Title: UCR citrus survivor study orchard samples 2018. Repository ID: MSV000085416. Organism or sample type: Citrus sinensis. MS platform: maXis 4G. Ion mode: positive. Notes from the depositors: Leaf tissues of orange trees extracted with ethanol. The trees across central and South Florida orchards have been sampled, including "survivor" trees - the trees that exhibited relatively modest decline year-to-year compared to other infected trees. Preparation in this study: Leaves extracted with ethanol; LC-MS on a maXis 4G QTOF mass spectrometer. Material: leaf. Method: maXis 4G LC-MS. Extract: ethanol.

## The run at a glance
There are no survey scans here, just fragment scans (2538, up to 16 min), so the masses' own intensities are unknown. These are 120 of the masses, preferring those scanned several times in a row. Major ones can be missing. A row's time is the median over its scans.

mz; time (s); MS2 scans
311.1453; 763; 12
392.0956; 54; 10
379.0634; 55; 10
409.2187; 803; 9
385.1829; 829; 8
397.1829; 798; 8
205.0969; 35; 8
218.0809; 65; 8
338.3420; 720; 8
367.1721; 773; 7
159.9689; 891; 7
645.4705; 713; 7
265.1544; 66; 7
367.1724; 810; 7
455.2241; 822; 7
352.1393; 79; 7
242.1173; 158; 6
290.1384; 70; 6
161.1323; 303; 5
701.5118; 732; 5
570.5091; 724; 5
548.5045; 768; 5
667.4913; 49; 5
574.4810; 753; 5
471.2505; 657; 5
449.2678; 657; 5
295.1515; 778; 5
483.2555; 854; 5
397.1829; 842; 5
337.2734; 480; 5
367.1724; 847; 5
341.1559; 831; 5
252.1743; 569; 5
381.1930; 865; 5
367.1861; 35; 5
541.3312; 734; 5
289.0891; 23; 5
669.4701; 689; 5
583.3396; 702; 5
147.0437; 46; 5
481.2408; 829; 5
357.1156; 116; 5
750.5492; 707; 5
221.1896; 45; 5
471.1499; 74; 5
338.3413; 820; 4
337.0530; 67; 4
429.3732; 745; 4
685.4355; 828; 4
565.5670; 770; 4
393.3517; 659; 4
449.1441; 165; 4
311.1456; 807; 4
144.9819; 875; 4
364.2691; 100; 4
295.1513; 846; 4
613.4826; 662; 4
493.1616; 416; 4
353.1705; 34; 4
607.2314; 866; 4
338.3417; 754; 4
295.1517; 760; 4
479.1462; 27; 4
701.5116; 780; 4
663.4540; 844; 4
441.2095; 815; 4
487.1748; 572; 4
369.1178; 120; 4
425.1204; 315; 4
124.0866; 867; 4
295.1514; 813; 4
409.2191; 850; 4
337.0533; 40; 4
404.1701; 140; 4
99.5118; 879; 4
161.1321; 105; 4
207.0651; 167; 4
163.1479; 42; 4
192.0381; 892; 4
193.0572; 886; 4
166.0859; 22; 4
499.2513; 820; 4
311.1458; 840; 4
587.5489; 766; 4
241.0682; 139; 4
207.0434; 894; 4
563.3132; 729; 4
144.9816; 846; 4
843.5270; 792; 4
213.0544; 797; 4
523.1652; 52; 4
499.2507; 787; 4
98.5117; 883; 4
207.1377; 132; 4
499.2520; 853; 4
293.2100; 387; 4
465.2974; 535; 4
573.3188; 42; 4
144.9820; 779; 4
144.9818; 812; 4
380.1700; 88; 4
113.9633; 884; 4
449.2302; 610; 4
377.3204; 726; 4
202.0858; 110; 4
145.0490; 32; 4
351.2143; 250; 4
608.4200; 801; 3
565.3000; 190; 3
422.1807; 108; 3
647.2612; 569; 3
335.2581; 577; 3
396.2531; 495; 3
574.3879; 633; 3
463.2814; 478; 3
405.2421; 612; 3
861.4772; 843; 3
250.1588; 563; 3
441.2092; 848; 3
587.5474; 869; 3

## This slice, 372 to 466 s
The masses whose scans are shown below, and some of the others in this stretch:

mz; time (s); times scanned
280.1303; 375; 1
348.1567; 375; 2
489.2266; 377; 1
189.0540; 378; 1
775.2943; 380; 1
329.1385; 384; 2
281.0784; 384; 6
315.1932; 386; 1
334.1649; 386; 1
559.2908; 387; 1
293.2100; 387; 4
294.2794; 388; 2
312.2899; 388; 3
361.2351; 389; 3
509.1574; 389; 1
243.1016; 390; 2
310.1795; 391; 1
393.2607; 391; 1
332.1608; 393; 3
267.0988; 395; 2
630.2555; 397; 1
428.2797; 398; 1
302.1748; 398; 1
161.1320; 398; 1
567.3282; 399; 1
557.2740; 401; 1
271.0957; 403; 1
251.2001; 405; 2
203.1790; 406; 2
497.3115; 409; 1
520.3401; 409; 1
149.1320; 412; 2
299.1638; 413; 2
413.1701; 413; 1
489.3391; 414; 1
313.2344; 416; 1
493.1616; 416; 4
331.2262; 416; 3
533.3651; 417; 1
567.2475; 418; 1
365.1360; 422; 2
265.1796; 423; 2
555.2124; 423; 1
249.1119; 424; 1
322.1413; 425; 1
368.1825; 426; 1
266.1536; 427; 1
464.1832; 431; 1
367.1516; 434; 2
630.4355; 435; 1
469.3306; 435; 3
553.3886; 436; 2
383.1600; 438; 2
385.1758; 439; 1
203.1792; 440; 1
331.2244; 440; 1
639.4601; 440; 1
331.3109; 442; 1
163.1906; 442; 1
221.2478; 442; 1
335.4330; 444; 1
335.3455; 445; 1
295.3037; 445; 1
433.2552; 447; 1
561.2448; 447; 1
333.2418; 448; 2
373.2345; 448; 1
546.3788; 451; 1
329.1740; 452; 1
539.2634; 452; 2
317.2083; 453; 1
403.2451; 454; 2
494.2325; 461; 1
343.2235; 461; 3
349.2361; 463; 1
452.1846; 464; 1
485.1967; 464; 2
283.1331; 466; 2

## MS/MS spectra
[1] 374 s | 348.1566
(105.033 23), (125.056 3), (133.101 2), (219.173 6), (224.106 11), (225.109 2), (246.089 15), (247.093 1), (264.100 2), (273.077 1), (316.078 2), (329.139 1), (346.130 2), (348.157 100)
Likely formula C20H23NO3 ([M+Na]+, ion C20H23NNaO3+). Estimated probability 0.91. Class: Benzene and substituted derivatives.

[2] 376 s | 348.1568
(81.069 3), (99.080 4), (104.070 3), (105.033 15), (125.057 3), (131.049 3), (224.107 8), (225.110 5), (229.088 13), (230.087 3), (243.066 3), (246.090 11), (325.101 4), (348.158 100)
Likely formula C20H23NO3 ([M+Na]+, ion C20H23NNaO3+). This scan alone may not settle the call. Estimated probability 0.87.

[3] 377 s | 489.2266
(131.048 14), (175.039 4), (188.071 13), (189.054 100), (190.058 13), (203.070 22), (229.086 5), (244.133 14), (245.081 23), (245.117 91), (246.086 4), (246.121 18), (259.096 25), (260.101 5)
The ion is C30H33O6+. Estimated probability 0.96.

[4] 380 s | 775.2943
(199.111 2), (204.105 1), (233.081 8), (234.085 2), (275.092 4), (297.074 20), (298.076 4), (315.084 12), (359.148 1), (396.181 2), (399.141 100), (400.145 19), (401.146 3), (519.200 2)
The ion is C40H48NaO14+. Estimated probability 0.92.

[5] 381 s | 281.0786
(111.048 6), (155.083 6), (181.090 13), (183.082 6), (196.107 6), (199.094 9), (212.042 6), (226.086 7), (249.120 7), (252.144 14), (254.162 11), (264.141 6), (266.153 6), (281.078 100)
Best ion formula, uncertain: C15H14NaO4+. This scan alone may not settle the call.

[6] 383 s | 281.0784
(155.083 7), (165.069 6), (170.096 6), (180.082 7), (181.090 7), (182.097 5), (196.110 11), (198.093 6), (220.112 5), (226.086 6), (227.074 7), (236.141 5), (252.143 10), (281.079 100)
Best ion formula, uncertain: C15H14NaO4+. This scan alone may not settle the call.

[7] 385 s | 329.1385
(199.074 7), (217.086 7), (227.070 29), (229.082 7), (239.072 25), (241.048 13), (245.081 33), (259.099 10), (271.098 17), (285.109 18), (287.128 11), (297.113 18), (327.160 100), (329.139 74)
Neutral losses: CH4O to 297.113, C2H2O to 287.128. Formula: undetermined. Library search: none.

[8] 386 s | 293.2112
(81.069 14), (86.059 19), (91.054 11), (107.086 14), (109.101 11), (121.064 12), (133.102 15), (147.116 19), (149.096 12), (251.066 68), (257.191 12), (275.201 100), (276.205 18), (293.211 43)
Neutral losses: H2O to 275.201. The ion is C18H29O3+.

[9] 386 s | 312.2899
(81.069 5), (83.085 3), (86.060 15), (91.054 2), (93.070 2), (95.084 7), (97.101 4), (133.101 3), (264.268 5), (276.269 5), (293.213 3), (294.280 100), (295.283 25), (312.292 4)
Neutral losses: H2O to 294.280. Best ion formula, uncertain: C19H38NO2+. This ion alone may not settle the call.

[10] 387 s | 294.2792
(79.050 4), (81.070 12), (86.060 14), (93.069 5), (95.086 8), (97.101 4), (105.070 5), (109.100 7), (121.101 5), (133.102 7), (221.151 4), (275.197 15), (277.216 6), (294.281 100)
Fragments with one fitting formula: 121.101 C9H13+, 97.101 C7H13+, 93.069 C7H9+, 86.060 C4H8NO+, 81.070 C6H9+. Formula: undetermined. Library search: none.

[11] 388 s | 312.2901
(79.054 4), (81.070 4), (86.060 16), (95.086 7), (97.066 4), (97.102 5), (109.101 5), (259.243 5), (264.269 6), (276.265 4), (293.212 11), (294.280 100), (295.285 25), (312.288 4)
Neutral losses: H2O to 294.280. Best ion formula, uncertain: C19H38NO2+. This ion alone may not settle the call.

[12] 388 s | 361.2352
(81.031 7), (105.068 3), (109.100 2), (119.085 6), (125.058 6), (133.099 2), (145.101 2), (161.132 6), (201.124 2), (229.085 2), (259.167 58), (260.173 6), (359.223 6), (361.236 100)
Fragments with one fitting formula: 161.132 C12H17+, 119.085 C9H11+. Formula: undetermined. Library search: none.

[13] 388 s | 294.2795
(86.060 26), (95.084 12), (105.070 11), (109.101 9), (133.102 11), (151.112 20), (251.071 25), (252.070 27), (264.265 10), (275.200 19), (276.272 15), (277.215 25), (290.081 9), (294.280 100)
The ion is C19H36NO+. This scan alone may not settle the call.

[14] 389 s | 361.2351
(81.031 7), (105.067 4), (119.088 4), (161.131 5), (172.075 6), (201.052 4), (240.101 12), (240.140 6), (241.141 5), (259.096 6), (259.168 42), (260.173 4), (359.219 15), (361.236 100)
Formula: undetermined. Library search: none.

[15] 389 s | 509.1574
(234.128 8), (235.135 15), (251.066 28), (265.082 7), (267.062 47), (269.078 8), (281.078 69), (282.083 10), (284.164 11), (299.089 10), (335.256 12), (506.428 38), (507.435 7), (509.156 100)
Best ion formula, uncertain: C29H26NaO7+. This scan alone may not settle the call. Estimated probability 0.72.

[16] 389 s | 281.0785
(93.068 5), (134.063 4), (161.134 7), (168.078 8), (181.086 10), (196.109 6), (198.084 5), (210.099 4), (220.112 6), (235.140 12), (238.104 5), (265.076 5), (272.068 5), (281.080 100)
Formula: undetermined. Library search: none.

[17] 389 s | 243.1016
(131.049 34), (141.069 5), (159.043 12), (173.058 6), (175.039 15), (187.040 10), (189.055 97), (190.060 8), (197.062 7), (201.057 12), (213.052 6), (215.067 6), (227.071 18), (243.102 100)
Neutral losses: C4H8 to 187.040, C5H8 to 175.039. The ion is C15H15O3+. This scan alone may not settle the call.

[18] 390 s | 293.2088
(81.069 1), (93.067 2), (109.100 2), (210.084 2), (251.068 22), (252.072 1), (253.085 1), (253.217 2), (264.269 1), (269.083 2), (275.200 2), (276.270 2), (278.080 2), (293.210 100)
Fragments with one fitting formula: 81.069 C6H9+. Formula: undetermined. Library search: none.

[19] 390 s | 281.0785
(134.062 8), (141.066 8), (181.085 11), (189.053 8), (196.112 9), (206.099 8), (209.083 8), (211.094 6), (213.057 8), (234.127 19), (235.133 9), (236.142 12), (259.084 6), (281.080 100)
Fragments with one fitting formula: 141.066 C6H9N2O2+. Formula: undetermined. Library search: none.

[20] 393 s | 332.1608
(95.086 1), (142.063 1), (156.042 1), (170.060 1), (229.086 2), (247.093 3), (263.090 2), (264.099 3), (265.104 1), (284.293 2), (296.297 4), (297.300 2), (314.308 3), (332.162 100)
The ion is C20H23NNaO2+. This ion alone may not settle the call.

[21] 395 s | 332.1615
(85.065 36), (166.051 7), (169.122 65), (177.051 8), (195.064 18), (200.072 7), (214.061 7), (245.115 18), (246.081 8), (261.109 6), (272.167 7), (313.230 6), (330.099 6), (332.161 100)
Likely formula C20H23NO2 ([M+Na]+, ion C20H23NNaO2+). This ion alone may not settle the call. Estimated probability 0.84.

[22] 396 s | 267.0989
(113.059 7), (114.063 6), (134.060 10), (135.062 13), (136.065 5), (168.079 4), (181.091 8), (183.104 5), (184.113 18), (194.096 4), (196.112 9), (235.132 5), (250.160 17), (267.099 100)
Fragments with one fitting formula: 113.059 C6H9O2+. Formula: undetermined. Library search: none.

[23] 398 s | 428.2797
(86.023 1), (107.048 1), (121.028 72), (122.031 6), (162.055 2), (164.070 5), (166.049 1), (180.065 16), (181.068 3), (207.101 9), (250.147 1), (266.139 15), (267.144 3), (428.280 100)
Candidate ion formulas, none certain: C26H38NO4+ 0.47. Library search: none.

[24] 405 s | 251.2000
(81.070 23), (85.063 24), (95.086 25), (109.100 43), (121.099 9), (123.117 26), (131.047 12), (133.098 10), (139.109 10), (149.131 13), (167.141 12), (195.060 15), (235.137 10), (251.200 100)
The ion is C16H27O2+.

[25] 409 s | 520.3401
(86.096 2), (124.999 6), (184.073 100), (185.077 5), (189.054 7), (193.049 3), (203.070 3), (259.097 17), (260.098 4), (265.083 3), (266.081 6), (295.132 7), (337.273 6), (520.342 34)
Likely formula C26H50NO7P ([M+H]+, ion C26H51NO7P+). Estimated probability 0.96.

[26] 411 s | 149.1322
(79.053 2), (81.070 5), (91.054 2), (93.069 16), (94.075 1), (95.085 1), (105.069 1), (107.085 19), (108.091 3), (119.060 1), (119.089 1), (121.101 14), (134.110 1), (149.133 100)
The ion is C11H17+. Estimated probability 1.00.

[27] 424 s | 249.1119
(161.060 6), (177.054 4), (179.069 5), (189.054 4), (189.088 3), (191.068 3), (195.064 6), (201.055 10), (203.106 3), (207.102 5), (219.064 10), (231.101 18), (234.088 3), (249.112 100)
Likely formula C14H16O4 ([M+H]+, ion C14H17O4+). Estimated probability 0.96.

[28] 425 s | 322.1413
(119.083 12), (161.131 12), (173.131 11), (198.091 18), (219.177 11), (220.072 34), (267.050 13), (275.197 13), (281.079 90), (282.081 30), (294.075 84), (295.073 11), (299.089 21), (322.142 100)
Fragments with one fitting formula: 173.131 C13H17+. Formula: undetermined. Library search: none.

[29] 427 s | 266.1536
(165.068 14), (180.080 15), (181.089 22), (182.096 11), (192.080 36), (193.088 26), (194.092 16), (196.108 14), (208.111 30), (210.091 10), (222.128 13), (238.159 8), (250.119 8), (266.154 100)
Likely formula C18H19NO ([M+H]+, ion C18H20NO+). Estimated probability 0.86.

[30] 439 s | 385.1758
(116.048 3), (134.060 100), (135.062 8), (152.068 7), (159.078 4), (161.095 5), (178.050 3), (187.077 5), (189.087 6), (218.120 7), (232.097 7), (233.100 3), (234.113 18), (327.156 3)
Likely formula C21H24N2O5 ([M+H]+, ion C21H25N2O5+). Estimated probability 0.75.

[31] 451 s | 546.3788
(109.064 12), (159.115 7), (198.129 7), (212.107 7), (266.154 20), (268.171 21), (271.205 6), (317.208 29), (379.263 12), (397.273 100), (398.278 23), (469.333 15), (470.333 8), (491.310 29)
Likely formula C32H48O6 ([M+NH4]+, ion C32H52NO6+). Estimated probability 0.96.

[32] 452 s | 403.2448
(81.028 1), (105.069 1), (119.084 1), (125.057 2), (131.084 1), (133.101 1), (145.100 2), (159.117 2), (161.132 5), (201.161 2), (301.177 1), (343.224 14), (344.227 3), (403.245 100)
Likely formula C22H36O5 ([M+Na]+, ion C22H36NaO5+). Estimated probability 0.99. Class: Prenol lipids.

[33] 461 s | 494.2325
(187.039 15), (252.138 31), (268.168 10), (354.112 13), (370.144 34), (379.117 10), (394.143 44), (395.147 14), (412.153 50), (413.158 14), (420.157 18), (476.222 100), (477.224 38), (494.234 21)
Candidate ion formulas, none certain: C27H37NNaO4S+ 0.11. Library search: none.

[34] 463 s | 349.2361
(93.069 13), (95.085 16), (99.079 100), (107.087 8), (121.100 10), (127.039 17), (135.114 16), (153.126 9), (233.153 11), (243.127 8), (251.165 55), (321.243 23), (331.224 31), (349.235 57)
The ion is C21H33O4+. Estimated probability 0.99.

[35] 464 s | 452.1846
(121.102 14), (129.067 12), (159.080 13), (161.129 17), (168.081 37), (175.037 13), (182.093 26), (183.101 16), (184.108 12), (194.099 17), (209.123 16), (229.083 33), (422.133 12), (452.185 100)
Fragments with one fitting formula: 168.081 C12H10N+. Formula: undetermined. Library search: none.

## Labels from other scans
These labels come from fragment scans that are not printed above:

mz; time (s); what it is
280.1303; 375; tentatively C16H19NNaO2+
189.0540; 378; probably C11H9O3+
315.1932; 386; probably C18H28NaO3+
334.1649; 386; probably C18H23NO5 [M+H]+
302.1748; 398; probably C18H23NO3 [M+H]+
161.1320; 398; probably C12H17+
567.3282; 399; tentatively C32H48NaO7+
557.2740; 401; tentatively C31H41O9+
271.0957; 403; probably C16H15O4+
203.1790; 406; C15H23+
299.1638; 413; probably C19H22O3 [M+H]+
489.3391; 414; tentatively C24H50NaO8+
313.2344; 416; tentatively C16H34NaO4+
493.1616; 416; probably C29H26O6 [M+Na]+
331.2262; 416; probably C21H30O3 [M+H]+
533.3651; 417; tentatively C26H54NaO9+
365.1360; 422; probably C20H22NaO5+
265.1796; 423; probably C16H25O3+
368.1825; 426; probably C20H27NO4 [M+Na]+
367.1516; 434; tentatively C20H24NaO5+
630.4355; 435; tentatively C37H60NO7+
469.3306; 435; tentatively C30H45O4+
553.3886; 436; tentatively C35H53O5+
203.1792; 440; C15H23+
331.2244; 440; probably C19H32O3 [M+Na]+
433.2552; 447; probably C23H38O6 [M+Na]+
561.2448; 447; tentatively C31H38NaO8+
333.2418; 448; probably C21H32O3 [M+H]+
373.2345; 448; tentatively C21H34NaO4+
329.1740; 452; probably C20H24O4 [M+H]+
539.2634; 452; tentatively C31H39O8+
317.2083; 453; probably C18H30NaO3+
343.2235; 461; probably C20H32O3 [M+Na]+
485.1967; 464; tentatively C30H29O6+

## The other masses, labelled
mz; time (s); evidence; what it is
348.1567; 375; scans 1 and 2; probably C20H23NO3 [M+Na]+
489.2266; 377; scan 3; C30H33O6+
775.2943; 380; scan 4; C40H48NaO14+
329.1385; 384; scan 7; unassigned
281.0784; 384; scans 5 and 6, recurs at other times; tentatively C15H14NaO4+ (perhaps background, or a peak's tail)
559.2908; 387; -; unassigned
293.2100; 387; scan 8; probably C18H29O3+
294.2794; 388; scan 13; probably C19H36NO+
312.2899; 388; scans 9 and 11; tentatively C19H38NO2+
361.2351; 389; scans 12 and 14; unassigned
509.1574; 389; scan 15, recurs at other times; tentatively C29H26NaO7+ (perhaps background, or a peak's tail)
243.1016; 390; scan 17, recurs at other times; probably C15H15O3+ (perhaps background, or a peak's tail)
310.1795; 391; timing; probably [M+H]+ of the molecule that gives 332.1608 (C20H23NO2)
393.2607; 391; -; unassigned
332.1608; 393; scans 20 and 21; probably C20H23NO2 [M+Na]+
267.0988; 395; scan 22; unassigned
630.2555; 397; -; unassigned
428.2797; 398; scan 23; unassigned
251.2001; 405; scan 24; probably C16H27O2+
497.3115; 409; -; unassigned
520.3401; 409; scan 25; probably C26H50NO7P [M+H]+
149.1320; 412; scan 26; C11H17+
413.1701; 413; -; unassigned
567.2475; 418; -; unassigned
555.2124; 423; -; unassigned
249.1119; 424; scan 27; probably C14H16O4 [M+H]+
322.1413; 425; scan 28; unassigned
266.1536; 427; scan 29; probably C18H19NO [M+H]+
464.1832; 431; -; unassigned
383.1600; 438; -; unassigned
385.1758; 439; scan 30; probably C21H24N2O5 [M+H]+
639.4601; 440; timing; probably [2M+Na]+ of the molecule that gives 331.2244 (C19H32O3)
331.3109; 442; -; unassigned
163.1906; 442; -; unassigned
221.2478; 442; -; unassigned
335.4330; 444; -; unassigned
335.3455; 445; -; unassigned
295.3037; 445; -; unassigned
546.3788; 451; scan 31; probably C32H48O6 [M+NH4]+
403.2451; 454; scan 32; probably C22H36O5 [M+Na]+
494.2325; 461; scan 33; unassigned
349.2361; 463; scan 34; C21H33O4+
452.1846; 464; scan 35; unassigned
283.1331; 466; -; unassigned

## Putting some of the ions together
- At 393 s, 2 masses probably come from one molecule, C20H23NO2: 332.1608 [M+Na]+ and 310.1795 [M+H]+.
- At 440 s, 2 masses probably come from one molecule, C19H32O3: 331.2244 [M+Na]+ and 639.4601 [2M+Na]+.